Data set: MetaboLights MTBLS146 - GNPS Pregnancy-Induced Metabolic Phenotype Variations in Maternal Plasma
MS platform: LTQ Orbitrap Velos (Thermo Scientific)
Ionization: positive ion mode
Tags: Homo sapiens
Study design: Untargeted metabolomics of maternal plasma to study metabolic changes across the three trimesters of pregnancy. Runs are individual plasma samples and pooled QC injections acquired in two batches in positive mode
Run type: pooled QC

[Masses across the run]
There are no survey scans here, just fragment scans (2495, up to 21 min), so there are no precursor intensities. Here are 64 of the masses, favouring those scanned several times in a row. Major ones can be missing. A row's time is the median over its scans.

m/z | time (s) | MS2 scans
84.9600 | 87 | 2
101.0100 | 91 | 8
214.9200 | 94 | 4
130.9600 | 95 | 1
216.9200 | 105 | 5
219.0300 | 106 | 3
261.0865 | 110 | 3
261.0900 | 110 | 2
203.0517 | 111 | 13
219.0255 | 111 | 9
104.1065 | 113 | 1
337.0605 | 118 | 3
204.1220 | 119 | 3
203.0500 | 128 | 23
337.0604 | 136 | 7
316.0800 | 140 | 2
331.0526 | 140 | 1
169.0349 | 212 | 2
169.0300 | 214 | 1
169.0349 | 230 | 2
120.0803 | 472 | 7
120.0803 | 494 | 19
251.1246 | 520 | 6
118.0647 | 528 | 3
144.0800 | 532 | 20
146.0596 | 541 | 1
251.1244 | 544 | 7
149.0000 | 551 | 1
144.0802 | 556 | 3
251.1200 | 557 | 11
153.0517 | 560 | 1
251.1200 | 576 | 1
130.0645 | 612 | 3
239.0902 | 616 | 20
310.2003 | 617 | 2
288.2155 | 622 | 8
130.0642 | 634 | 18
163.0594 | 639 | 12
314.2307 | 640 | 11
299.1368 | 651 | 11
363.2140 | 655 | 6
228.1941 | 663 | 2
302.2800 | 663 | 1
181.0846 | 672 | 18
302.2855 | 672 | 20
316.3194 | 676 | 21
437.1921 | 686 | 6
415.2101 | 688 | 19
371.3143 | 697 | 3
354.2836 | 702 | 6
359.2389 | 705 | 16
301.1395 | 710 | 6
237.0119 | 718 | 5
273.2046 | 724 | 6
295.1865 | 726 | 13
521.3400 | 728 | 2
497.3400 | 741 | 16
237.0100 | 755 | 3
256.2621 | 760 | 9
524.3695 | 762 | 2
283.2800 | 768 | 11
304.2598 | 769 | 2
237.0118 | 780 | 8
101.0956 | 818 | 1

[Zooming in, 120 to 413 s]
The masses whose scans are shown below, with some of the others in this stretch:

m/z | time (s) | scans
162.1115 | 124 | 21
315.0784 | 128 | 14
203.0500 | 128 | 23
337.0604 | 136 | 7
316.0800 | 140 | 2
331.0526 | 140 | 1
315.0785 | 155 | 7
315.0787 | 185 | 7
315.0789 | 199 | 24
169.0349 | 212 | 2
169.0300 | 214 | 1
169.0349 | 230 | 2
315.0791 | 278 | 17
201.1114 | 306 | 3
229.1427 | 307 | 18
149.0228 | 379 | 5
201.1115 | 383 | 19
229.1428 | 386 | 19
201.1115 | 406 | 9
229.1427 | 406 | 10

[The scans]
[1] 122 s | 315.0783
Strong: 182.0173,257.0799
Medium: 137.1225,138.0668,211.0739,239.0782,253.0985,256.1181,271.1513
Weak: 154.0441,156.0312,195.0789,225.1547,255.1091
Best ion formula, uncertain: C10H16N2NaO8+. A better scan would help confirm this. Much of the strong signal is not assigned to this ion.

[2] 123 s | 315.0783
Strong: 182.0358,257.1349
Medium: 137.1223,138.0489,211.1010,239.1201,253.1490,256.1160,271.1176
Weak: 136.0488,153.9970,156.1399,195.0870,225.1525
Best ion formula, uncertain: C10H16N2NaO8+. A better scan would help confirm this. Much of the strong signal is not assigned to this ion.

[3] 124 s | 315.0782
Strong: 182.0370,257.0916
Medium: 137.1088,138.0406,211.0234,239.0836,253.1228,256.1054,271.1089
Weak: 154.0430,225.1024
Best ion formula, uncertain: C10H16N2NaO8+. A better scan would help confirm this. Much of the strong signal is not assigned to this ion.

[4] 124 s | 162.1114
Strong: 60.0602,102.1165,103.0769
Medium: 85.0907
Best ion formula, uncertain: C7H16NO3+. A better scan would help confirm this. Much of the strong signal is not assigned to this ion.

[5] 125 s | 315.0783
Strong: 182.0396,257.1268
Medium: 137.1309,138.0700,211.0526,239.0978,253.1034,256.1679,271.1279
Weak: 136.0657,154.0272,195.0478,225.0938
Best ion formula, uncertain: C10H16N2NaO8+. A better scan would help confirm this. Much of the strong signal is not assigned to this ion.

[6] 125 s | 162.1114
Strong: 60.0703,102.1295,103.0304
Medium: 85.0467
Best ion formula, uncertain: C7H16NO3+. A better scan would help confirm this. Much of the strong signal is not assigned to this ion.

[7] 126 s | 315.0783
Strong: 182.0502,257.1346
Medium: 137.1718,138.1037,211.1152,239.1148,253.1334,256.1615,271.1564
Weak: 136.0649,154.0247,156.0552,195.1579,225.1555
Composition C10H16N2NaO8+; not identified further. A better scan would help confirm this. Much of the strong signal is not assigned to this ion.

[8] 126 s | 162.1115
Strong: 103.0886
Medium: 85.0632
Best ion formula, uncertain: C7H16NO3+. A better scan would help confirm this. Much of the strong signal is not assigned to this ion.

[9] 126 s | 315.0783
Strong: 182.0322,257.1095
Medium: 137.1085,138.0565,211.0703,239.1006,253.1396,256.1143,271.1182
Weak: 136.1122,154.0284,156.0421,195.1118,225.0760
Best ion formula, uncertain: C10H16N2NaO8+. A better scan would help confirm this. Much of the strong signal is not assigned to this ion.

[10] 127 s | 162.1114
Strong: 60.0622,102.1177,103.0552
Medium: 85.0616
Best ion formula, uncertain: C7H16NO3+. A better scan would help confirm this. Much of the strong signal is not assigned to this ion.

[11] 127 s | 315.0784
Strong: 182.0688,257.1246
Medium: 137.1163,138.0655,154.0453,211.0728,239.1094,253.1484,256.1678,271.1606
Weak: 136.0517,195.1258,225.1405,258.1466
Best ion formula, uncertain: C10H16N2NaO8+. A better scan would help confirm this. Much of the strong signal is not assigned to this ion.

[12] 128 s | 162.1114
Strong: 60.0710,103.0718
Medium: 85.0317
Best ion formula, uncertain: C7H16NO3+. A better scan would help confirm this. Much of the strong signal is not assigned to this ion.

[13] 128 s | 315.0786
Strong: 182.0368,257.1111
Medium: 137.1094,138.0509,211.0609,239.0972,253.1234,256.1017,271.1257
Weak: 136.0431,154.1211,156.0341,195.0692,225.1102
Best ion formula, uncertain: C10H16N2NaO8+. A better scan would help confirm this. Much of the strong signal is not assigned to this ion.

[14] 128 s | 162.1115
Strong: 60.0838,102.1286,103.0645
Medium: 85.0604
Best ion formula, uncertain: C7H16NO3+. A better scan would help confirm this. Much of the strong signal is not assigned to this ion.

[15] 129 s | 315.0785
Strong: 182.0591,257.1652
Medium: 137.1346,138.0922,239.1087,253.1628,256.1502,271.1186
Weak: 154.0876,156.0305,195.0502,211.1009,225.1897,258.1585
Best ion formula, uncertain: C10H16N2NaO8+. A better scan would help confirm this. Much of the strong signal is not assigned to this ion.

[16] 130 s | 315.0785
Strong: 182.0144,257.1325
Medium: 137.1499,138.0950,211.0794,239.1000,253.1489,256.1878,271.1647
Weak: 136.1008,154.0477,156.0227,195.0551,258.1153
Best ion formula, uncertain: C10H16N2NaO8+. A better scan would help confirm this. Much of the strong signal is not assigned to this ion.

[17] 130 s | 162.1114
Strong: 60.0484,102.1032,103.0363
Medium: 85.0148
Best ion formula, uncertain: C7H16NO3+. A better scan would help confirm this. Much of the strong signal is not assigned to this ion.

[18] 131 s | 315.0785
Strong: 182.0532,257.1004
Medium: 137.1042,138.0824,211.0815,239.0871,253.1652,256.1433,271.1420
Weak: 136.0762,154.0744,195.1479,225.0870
Best ion formula, uncertain: C10H16N2NaO8+. A better scan would help confirm this. Much of the strong signal is not assigned to this ion.

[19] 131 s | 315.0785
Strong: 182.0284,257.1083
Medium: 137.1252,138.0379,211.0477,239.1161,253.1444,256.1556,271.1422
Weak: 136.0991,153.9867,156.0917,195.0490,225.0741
Best ion formula, uncertain: C10H16N2NaO8+. A better scan would help confirm this. Much of the strong signal is not assigned to this ion.

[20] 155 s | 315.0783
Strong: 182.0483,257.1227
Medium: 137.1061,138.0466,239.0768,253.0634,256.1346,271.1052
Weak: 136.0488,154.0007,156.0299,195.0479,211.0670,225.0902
Best ion formula, uncertain: C10H16N2NaO8+. A better scan would help confirm this. Much of the strong signal is not assigned to this ion.

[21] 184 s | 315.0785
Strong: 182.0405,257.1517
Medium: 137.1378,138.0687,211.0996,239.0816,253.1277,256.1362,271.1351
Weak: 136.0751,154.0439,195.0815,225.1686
Best ion formula, uncertain: C10H16N2NaO8+. A better scan would help confirm this. Much of the strong signal is not assigned to this ion.

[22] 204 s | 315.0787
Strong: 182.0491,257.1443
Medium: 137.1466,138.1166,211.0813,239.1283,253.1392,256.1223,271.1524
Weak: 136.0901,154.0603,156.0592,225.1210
Best ion formula, uncertain: C10H16N2NaO8+. A better scan would help confirm this. Much of the strong signal is not assigned to this ion.

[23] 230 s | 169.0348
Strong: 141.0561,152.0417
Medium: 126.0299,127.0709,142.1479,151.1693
Best ion formula, uncertain: C5H5N4O3+. A better scan would help confirm this. Much of the strong signal is not assigned to this ion.

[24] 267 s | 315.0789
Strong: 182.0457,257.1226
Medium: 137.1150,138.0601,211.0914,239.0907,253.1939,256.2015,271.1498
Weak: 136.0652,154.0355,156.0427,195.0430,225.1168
Composition C10H16N2NaO8+; not identified further. A better scan would help confirm this. Much of the strong signal is not assigned to this ion.

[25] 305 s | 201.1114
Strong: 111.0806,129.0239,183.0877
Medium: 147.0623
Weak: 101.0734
Best ion formula, uncertain: C10H17O4+. A better scan would help confirm this. Much of the strong signal is not assigned to this ion.

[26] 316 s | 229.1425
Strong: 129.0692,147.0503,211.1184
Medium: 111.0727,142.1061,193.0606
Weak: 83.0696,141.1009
Best ion formula, uncertain: C12H21O4+. A better scan would help confirm this. Much of the strong signal is not assigned to this ion.

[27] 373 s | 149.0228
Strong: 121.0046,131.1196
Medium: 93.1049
Best ion formula, uncertain: C8H5O3+. A better scan would help confirm this. Much of the strong signal is not assigned to this ion.

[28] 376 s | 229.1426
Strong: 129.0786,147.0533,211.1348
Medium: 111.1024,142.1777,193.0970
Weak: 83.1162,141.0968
Best ion formula, uncertain: C12H21O4+.
Assigned peaks: 211.1348 = C12H19O3+

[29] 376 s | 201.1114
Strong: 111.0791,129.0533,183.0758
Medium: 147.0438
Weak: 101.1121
Best ion formula, uncertain: C10H17O4+. A better scan would help confirm this.
Assigned peaks: 111.0791 = C7H11O+ | 129.0533 = C6H9O3+

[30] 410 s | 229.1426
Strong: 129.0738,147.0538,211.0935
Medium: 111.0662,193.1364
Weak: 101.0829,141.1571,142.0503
Composition C12H21O4+; not identified further. A better scan would help confirm this. Much of the strong signal is not assigned to this ion.

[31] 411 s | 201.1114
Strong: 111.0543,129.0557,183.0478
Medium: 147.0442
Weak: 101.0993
Best ion formula, uncertain: C10H17O4+. A better scan would help confirm this. Much of the strong signal is not assigned to this ion.

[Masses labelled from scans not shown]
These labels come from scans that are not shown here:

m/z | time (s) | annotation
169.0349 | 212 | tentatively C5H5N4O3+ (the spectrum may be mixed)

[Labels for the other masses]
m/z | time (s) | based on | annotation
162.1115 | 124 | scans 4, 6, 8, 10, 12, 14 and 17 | tentatively C7H16NO3+ (the spectrum may be mixed)
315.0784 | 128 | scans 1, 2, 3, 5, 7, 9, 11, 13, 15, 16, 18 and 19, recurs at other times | tentatively C10H16N2NaO8+ (the spectrum may be mixed) (perhaps background, or a peak's tail)
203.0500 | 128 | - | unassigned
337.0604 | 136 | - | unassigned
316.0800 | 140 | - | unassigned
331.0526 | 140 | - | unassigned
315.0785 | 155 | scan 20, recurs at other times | tentatively C10H16N2NaO8+ (the spectrum may be mixed) (perhaps background, or a peak's tail)
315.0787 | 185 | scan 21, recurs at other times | tentatively C10H16N2NaO8+ (the spectrum may be mixed) (perhaps background, or a peak's tail)
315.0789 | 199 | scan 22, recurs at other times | tentatively C10H16N2NaO8+ (the spectrum may be mixed) (perhaps background, or a peak's tail)
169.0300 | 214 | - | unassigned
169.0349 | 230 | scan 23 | tentatively C5H5N4O3+ (the spectrum may be mixed)
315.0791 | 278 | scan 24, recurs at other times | probably C10H16N2NaO8+ (the spectrum may be mixed) (perhaps background, or a peak's tail)
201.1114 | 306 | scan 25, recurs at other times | tentatively C10H17O4+ (the spectrum may be mixed) (perhaps background, or a peak's tail)
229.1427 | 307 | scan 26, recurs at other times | tentatively C12H21O4+ (the spectrum may be mixed) (perhaps background, or a peak's tail)
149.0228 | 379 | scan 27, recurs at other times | tentatively C8H5O3+ (the spectrum may be mixed) (perhaps background, or a peak's tail)
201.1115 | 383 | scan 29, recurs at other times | tentatively C10H17O4+ (perhaps background, or a peak's tail)
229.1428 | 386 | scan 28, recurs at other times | tentatively C12H21O4+ (perhaps background, or a peak's tail)
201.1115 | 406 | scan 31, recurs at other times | tentatively C10H17O4+ (the spectrum may be mixed) (perhaps background, or a peak's tail)
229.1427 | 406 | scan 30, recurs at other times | probably C12H21O4+ (the spectrum may be mixed) (perhaps background, or a peak's tail)